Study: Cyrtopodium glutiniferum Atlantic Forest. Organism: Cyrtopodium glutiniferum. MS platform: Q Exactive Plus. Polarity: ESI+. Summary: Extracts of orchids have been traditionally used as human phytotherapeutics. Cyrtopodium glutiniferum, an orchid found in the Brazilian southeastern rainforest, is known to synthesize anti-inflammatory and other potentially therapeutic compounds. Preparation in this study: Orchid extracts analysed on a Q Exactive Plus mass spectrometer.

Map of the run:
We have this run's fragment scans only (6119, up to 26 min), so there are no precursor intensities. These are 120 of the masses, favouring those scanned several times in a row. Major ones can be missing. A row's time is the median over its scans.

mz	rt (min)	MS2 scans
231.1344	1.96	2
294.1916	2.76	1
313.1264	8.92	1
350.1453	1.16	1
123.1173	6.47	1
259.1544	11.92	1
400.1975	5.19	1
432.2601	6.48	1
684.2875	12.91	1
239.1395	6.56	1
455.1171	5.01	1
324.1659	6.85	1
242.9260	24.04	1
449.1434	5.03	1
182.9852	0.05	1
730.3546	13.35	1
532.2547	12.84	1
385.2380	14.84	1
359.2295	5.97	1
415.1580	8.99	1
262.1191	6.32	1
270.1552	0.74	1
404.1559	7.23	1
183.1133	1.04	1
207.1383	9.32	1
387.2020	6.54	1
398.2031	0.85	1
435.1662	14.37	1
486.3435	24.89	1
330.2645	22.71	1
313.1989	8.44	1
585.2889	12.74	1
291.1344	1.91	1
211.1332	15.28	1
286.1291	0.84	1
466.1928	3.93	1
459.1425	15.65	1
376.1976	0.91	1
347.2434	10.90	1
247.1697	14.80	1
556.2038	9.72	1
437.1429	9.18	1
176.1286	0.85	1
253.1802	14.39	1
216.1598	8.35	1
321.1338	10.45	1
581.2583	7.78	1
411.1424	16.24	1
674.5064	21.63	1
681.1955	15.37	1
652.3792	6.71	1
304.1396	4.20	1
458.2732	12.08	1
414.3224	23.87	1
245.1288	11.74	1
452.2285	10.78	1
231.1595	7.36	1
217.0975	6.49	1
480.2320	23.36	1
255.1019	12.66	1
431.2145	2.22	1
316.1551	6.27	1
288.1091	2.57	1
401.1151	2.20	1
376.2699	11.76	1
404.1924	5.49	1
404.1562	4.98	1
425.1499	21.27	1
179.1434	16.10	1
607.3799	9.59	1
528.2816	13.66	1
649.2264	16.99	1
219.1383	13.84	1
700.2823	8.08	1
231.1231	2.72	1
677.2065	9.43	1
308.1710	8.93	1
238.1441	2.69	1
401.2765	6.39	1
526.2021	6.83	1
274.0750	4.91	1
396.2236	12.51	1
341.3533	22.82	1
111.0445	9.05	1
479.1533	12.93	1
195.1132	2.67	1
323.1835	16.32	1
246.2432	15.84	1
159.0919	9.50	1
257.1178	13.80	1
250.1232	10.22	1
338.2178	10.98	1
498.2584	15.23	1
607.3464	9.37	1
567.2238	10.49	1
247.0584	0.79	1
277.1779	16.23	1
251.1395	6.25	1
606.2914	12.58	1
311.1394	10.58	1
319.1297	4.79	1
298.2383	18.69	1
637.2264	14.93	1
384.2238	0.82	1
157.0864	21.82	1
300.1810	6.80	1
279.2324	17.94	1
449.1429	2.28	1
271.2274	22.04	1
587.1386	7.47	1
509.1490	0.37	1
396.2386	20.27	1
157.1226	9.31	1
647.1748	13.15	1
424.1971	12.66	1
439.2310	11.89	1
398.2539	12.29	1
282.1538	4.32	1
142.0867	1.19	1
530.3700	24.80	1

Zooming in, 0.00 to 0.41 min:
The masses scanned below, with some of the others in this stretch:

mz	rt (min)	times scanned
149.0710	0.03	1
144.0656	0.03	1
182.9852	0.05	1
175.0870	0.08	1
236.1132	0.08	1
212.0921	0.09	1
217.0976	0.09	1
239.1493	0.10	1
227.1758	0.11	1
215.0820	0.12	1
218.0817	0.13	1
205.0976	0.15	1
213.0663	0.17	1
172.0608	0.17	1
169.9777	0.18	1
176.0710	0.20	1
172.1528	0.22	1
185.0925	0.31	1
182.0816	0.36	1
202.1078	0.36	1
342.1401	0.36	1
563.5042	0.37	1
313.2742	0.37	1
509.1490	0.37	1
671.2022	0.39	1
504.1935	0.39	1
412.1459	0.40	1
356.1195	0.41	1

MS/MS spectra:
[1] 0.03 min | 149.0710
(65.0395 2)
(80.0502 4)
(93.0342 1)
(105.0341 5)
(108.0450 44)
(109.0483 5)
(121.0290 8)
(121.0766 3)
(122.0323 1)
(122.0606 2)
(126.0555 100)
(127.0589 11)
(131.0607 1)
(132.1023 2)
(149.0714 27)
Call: Ion formula probably C8H9N2O+. Much of the strong signal is not assigned to this ion.

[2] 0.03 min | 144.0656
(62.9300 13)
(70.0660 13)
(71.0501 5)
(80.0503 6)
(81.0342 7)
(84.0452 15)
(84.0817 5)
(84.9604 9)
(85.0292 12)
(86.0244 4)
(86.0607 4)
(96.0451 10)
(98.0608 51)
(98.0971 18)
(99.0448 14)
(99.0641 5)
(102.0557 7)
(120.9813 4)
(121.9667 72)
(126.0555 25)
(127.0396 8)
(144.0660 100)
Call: Composition C6H10NO3+; not identified further. (p = 1.00).
Annotated peaks: m/z 70.0660 C4H8N+ (loss of C2H2O3) | m/z 71.0501 C4H7O+ (loss of C2H3NO2) | m/z 80.0503 C5H6N+ (loss of CH2O2 + H2O) | m/z 81.0342 C5H5O+ (loss of CH5NO2) | m/z 84.0452 C4H6NO+ (loss of C2H4O2) | m/z 85.0292 C4H5O2+ (loss of C2H5NO) | m/z 86.0244 C3H4NO2+ (loss of C3H6O) | m/z 86.0607 C4H8NO+ (loss of C2H2O2) | m/z 96.0451 C5H6NO+ (loss of CH4O2) | m/z 98.0608 C5H8NO+ (loss of CH2O2) | m/z 99.0448 C5H7O2+ (loss of CH3NO) | m/z 102.0557 C4H8NO2+ (loss of C2H2O) | m/z 126.0555 C6H8NO2+ (loss of H2O) | m/z 127.0396 C6H7O3+ (loss of NH3) | m/z 144.0660 C6H10NO3+ (precursor)

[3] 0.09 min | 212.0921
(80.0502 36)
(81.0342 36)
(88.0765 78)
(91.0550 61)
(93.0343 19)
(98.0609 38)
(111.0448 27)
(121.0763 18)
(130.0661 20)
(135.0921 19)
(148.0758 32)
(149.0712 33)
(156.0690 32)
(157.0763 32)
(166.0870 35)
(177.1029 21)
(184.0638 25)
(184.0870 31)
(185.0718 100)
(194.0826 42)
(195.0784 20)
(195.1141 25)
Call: Likely formula C10H13NO4 ([M+H]+, ion C10H14NO4+). (p = 0.81).
Annotated peaks: m/z 80.0502 C5H6N+ | m/z 81.0342 C5H5O+ | m/z 88.0765 C4H10NO+ | m/z 91.0550 C7H7+ | m/z 93.0343 C6H5O+ | m/z 98.0609 C5H8NO+ | m/z 111.0448 C6H7O2+ | m/z 130.0661 C9H8N+ | m/z 148.0758 C9H10NO+ (loss of CH2O2 + H2O) | m/z 166.0870 C9H12NO2+ (loss of CH2O2) | m/z 194.0826 C10H12NO3+ (loss of H2O)

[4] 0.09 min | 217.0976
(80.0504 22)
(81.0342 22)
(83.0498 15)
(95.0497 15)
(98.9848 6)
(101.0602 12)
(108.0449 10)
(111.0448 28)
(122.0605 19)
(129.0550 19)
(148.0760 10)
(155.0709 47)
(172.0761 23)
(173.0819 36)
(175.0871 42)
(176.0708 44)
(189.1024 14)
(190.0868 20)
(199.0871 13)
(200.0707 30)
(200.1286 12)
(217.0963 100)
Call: Precursor loses NH3 to 200.0707, HCN to 190.0868, C2H2O to 175.0871, CH3NO to 172.0761. Fragments with one fitting formula: 122.0605 C7H8NO+, 111.0448 C6H7O2+, 108.0449 C6H6NO+, 101.0602 C5H9O2+, 95.0497 C6H7O+, 83.0498 C5H7O+, 81.0342 C5H5O+, 80.0504 C5H6N+.

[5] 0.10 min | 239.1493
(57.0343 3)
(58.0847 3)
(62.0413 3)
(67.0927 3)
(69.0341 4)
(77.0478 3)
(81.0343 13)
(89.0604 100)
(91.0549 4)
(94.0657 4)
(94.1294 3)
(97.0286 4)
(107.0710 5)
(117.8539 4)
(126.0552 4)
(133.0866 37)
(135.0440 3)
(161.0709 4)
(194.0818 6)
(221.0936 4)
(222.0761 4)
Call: Likely pentaethylene glycol, OCCOCCOCCOCCOCCO (C10H22O6, [M+H]+). (p = 0.72). Likely class: Organooxygen compounds.
Annotated peaks: m/z 81.0343 C5H5O+ | m/z 89.0604 C4H9O2+ (piece *CCOCCO) | m/z 107.0710 C4H11O3+ (piece *OCCOCCO) | m/z 133.0866 C6H13O3+ (piece *CCOCCOCCO)
Ranked candidates for C10H22O6 [M+H]+: 0.72 pentaethylene glycol, OCCOCCOCCOCCOCCO | 0.03 2-[2-[1-[2-(2-hydroxyethoxy)ethoxy]ethoxy]ethoxy]ethanol, CC(OCCOCCO)OCCOCCO | 0.25 not listed

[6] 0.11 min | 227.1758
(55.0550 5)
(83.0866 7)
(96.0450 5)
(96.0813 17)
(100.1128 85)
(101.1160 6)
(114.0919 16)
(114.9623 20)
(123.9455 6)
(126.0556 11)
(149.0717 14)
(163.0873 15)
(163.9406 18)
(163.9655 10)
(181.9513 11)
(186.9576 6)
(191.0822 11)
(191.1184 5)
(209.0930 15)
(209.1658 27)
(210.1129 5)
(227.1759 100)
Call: Ion formula probably C12H23N2O2+. (p = 0.86).
Annotated peaks: m/z 55.0550 C4H7+ | m/z 83.0866 C6H11+ | m/z 96.0450 C5H6NO+ | m/z 96.0813 C6H10N+ | m/z 100.1128 C6H14N+ | m/z 114.0919 C6H12NO+ | m/z 126.0556 C6H8NO2+ | m/z 209.1658 C12H21N2O+ (loss of H2O) | m/z 227.1759 C12H23N2O2+ (precursor)

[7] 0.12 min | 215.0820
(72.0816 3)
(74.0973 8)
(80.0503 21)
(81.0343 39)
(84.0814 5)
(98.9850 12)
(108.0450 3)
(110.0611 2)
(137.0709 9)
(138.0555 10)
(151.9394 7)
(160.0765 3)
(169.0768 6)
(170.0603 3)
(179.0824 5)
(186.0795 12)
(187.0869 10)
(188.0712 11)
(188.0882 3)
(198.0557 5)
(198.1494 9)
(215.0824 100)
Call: Composition C12H11N2O2+; not identified further. (p = 0.99).
Annotated peaks: m/z 80.0503 C5H6N+ | m/z 81.0343 C5H5O+ | m/z 108.0450 C6H6NO+ | m/z 110.0611 C6H8NO+ | m/z 138.0555 C7H8NO2+ (loss of C5H3N) | m/z 160.0765 C10H10NO+ (loss of C2HNO) | m/z 169.0768 C11H9N2+ (loss of CH2O2) | m/z 170.0603 C11H8NO+ (loss of CH3NO) | m/z 186.0795 C11H10N2O+• | m/z 187.0869 C11H11N2O+ (loss of CO) | m/z 188.0712 C11H10NO2+ (loss of HCN) | m/z 198.0557 C12H8NO2+ (loss of NH3) | m/z 215.0824 C12H11N2O2+ (precursor)

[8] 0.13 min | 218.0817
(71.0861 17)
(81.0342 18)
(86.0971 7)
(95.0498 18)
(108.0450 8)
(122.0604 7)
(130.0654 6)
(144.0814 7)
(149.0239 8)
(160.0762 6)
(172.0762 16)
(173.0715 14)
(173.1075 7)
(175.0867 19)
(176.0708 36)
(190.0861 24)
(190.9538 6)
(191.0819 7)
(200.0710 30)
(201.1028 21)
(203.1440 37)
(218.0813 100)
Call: Ion formula probably C12H12NO3+. (p = 0.82).
Annotated peaks: m/z 81.0342 C5H5O+ | m/z 95.0498 C6H7O+ | m/z 108.0450 C6H6NO+ | m/z 122.0604 C7H8NO+ (loss of C5H4O2) | m/z 130.0654 C9H8N+ (loss of C3H4O3) | m/z 144.0814 C10H10N+ (loss of C2H2O3) | m/z 149.0239 C8H5O3+ (loss of C4H7N) | m/z 160.0762 C10H10NO+ (loss of C2H2O2) | m/z 172.0762 C11H10NO+ (loss of CH2O2) | m/z 176.0708 C10H10NO2+ (loss of C2H2O) | m/z 200.0710 C12H10NO2+ (loss of H2O) | m/z 218.0813 C12H12NO3+ (precursor)

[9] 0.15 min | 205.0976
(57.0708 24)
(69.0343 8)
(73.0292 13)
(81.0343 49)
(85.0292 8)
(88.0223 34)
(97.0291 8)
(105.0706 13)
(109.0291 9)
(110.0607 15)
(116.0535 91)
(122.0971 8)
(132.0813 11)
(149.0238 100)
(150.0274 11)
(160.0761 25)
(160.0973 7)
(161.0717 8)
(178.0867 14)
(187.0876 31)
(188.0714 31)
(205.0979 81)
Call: Ion formula probably C11H13N2O2+.

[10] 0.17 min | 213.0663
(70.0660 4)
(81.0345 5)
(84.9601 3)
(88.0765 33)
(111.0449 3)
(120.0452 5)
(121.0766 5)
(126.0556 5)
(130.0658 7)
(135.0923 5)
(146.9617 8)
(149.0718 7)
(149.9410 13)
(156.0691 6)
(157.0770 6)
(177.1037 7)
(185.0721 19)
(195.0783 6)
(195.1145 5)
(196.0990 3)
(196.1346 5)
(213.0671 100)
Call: Ion formula probably C12H9N2O2+.

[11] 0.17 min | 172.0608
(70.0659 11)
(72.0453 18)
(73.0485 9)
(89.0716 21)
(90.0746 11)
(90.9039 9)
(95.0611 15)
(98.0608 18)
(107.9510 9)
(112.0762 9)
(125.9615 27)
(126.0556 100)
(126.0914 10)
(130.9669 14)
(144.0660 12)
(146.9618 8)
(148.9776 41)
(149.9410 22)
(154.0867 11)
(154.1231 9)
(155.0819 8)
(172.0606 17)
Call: Composition C7H10NO4+; not identified further.

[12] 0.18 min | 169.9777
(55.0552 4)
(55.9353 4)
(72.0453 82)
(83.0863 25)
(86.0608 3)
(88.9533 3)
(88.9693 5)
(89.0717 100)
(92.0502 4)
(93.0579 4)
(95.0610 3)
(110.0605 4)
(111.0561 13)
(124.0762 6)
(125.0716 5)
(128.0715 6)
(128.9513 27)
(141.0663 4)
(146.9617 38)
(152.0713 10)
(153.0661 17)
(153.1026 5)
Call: No confident match or formula.

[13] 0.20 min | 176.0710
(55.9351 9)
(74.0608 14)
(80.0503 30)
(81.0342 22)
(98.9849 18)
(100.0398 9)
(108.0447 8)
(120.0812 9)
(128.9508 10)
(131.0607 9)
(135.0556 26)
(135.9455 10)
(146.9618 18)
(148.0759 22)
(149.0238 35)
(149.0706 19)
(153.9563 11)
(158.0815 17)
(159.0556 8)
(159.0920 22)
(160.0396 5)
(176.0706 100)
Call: Ion formula probably C10H10NO2+. A better scan would help confirm this.

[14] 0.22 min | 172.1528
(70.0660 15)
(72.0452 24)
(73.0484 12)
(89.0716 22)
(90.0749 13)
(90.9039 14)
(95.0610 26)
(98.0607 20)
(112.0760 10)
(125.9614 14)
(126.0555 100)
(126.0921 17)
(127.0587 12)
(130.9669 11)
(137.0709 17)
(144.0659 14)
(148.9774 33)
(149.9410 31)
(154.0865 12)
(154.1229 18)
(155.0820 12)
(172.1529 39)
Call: Composition C9H19N2O+; not identified further. What was isolated is the M+1 isotope of that ion.

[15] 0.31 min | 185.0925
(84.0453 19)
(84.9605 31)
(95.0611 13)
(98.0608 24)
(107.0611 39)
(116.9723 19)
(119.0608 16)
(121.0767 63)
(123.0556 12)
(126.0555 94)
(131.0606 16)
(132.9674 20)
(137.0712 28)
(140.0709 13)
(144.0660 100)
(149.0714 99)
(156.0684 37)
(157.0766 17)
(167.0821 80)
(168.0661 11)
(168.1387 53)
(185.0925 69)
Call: Composition C8H13N2O3+; not identified further. (p = 0.99).
Annotated peaks: m/z 84.0453 C4H6NO+ | m/z 95.0611 C5H7N2+ (loss of C3H6O3) | m/z 98.0608 C5H8NO+ (loss of C3H5NO2) | m/z 107.0611 C6H7N2+ (loss of C2H6O3) | m/z 119.0608 C7H7N2+ | m/z 121.0767 C7H9N2+ (loss of CH2O2 + H2O) | m/z 123.0556 C6H7N2O+ (loss of C2H6O2) | m/z 126.0555 C6H8NO2+ (loss of C2H5NO) | m/z 131.0606 C8H7N2+ (loss of 3 H2O) | m/z 137.0712 C7H9N2O+ (loss of CH4O2) | m/z 140.0709 C7H10NO2+ (loss of CH3NO) | m/z 144.0660 C6H10NO3+ (loss of C2H3N) | m/z 149.0714 C8H9N2O+ (loss of 2 H2O) | m/z 167.0821 C8H11N2O2+ (loss of H2O) | m/z 168.0661 C8H10NO3+ (loss of NH3) | m/z 185.0925 C8H13N2O3+ (precursor)

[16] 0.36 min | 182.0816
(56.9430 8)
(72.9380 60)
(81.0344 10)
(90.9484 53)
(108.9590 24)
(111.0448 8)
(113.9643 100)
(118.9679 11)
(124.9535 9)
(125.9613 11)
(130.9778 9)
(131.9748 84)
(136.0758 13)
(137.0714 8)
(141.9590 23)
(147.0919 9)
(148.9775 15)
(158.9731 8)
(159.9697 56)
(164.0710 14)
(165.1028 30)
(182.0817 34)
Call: Ion formula probably C9H12NO3+. Much of the strong signal is not assigned to this ion.

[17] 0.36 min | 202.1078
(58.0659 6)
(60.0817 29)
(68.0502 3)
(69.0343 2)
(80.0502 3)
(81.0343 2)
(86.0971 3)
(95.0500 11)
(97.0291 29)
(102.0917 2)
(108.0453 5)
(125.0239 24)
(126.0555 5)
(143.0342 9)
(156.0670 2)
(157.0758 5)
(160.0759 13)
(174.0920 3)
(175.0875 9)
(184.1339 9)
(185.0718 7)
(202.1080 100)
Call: Ion formula probably C9H16NO4+. (p = 0.65).
Annotated peaks: m/z 58.0659 C3H8N+ | m/z 60.0817 C3H10N+ | m/z 68.0502 C4H6N+ | m/z 69.0343 C4H5O+ | m/z 80.0502 C5H6N+ | m/z 81.0343 C5H5O+ | m/z 86.0971 C5H12N+ | m/z 95.0500 C6H7O+ | m/z 97.0291 C5H5O2+ | m/z 102.0917 C5H12NO+ | m/z 108.0453 C6H6NO+ | m/z 125.0239 C6H5O3+ | m/z 126.0555 C6H8NO2+ (loss of C3H8O2) | m/z 143.0342 C6H7O4+ (loss of C3H9N) | m/z 156.0670 C7H10NO3+ (loss of C2H6O) | m/z 202.1080 C9H16NO4+ (precursor)

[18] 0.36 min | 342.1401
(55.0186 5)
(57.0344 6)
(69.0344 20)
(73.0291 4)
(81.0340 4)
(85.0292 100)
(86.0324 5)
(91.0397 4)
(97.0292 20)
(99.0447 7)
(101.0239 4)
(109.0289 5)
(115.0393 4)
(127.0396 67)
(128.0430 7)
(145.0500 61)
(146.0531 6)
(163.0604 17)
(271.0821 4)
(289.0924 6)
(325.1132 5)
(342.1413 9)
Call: Likely formula C12H20O10 ([M+NH4]+, ion C12H24NO10+). (p = 0.98).
Annotated peaks: m/z 55.0186 C3H3O+ | m/z 57.0344 C3H5O+ | m/z 69.0344 C4H5O+ | m/z 73.0291 C3H5O2+ | m/z 85.0292 C4H5O2+ | m/z 97.0292 C5H5O2+ | m/z 99.0447 C5H7O2+ | m/z 101.0239 C4H5O3+ | m/z 109.0289 C6H5O2+ | m/z 115.0393 C5H7O3+ | m/z 127.0396 C6H7O3+ | m/z 145.0500 C6H9O4+ | m/z 163.0604 C6H11O5+ | m/z 271.0821 C12H15O7+ | m/z 342.1413 C12H24NO10+ (precursor)
Ranked candidates for C12H20O10 [M+NH4]+: 0.11 bis-fructose 2',1:2,1'-dianhydride, OCC1OC2(COC3(CO2)OC(CO)C(O)C3O)C(O)C1O | 0.10 OCC1OC(O)C(O)C(O)C1OC1OC2COC(C2O)C1O | 0.10 OCC1OC2OCC3(OCC(O)C(O)C3O)OC2C(O)C1O | 0.10 OCC1OC2OC3C(OC(CO)C(O)C3O)OC2C(O)C1O | 0.09 OCC1OC2OCC3(OC(CO)C(O)C3O)OC2C(O)C1O | 0.50 not listed

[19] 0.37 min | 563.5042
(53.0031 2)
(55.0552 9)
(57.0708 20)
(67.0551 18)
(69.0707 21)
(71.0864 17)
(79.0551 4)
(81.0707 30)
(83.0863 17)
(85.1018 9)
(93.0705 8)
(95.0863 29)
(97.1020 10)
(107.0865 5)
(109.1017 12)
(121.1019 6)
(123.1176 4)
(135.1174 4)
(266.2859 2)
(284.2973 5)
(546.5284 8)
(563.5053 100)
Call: Likely formula C36H68O5 ([M+H-H2O]+, ion C36H67O4+). (p = 0.95). Likely class: Glycerolipids.
Annotated peaks: m/z 53.0031 C3HO+ | m/z 55.0552 C4H7+ | m/z 57.0708 C4H9+ | m/z 67.0551 C5H7+ | m/z 69.0707 C5H9+ | m/z 71.0864 C5H11+ | m/z 79.0551 C6H7+ | m/z 81.0707 C6H9+ | m/z 83.0863 C6H11+ | m/z 85.1018 C6H13+ | m/z 93.0705 C7H9+ | m/z 95.0863 C7H11+ | m/z 97.1020 C7H13+ | m/z 107.0865 C8H11+ | m/z 109.1017 C8H13+ | m/z 121.1019 C9H13+ | m/z 123.1176 C9H15+ | m/z 135.1174 C10H15+ | m/z 563.5053 C36H67O4+ (precursor)

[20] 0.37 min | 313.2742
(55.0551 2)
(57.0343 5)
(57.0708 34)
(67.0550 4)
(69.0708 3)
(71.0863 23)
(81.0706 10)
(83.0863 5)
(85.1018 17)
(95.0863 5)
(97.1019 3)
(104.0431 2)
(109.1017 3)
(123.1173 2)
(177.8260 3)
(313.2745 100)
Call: Likely the lipid MG 16:0 (C19H38O4, [M+H-H2O]+). (p = 0.83).
Annotated peaks: m/z 55.0551 C4H7+ | m/z 57.0343 C3H5O+ | m/z 57.0708 C4H9+ | m/z 67.0550 C5H7+ | m/z 69.0708 C5H9+ | m/z 71.0863 C5H11+ | m/z 81.0706 C6H9+ | m/z 83.0863 C6H11+ | m/z 85.1018 C6H13+ | m/z 95.0863 C7H11+ | m/z 97.1019 C7H13+ | m/z 109.1017 C8H13+ | m/z 123.1173 C9H15+ | m/z 313.2745 C19H37O3+ (precursor)

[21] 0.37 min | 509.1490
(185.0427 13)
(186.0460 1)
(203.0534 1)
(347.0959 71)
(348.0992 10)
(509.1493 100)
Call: Likely formula C18H30O15 ([M+Na]+, ion C18H30NaO15+). (p = 0.85). Likely class: Organooxygen compounds.
Annotated peaks: m/z 185.0427 C6H10NaO5+ | m/z 347.0959 C12H20NaO10+ | m/z 509.1493 C18H30NaO15+ (precursor)

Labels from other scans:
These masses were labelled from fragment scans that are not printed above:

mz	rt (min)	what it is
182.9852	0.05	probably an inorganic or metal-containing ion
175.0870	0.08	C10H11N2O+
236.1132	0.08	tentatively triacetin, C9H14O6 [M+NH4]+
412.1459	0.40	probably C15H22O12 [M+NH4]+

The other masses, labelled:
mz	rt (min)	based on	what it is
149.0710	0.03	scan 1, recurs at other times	tentatively C8H9N2O+ (the spectrum may be mixed) (perhaps background, or a peak's tail)
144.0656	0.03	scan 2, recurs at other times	C6H10NO3+ (perhaps background, or a peak's tail)
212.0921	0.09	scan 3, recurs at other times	probably C10H13NO4 [M+H]+ (perhaps background, or a peak's tail)
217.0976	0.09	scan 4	not assigned
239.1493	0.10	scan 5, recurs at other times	likely pentaethylene glycol, C10H22O6 [M+H]+, usually a lab contaminant (perhaps background, or a peak's tail)
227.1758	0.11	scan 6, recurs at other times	tentatively C12H23N2O2+ (perhaps background, or a peak's tail)
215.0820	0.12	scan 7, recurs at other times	C12H11N2O2+ (perhaps background, or a peak's tail)
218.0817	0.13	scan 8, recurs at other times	tentatively C12H12NO3+ (perhaps background, or a peak's tail)
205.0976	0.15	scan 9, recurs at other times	tentatively C11H13N2O2+ (perhaps background, or a peak's tail)
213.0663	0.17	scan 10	tentatively C12H9N2O2+
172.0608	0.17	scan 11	probably C7H10NO4+
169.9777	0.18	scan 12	not assigned
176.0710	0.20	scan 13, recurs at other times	tentatively C10H10NO2+ (perhaps background, or a peak's tail)
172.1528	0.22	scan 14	perhaps an isotope peak of C9H19N2O+
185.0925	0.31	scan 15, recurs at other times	C8H13N2O3+ (perhaps background, or a peak's tail)
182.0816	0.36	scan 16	tentatively C9H12NO3+ (the spectrum may be mixed)
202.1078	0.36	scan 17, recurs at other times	tentatively C9H16NO4+ (perhaps background, or a peak's tail)
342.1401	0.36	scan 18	probably C12H20O10 [M+NH4]+
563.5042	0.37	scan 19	probably C36H68O5 [M+H-H2O]+
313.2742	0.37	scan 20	likely MG 16:0, C19H38O4 [M+H-H2O]+
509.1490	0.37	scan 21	probably C18H30O15 [M+Na]+
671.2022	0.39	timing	probably [2M+Na]+ of the molecule that gives 342.1401 (C12H20O10)
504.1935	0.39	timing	probably [M+NH4]+ of the molecule that gives 509.1490 (C18H30O15)
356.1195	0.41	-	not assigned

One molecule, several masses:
- At 0.36 min, 2 masses probably come from one molecule, C12H20O10: 342.1401 [M+NH4]+ and 671.2022 [2M+Na]+.
- At 0.37 min, 2 masses probably come from one molecule, C18H30O15: 509.1490 [M+Na]+ and 504.1935 [M+NH4]+.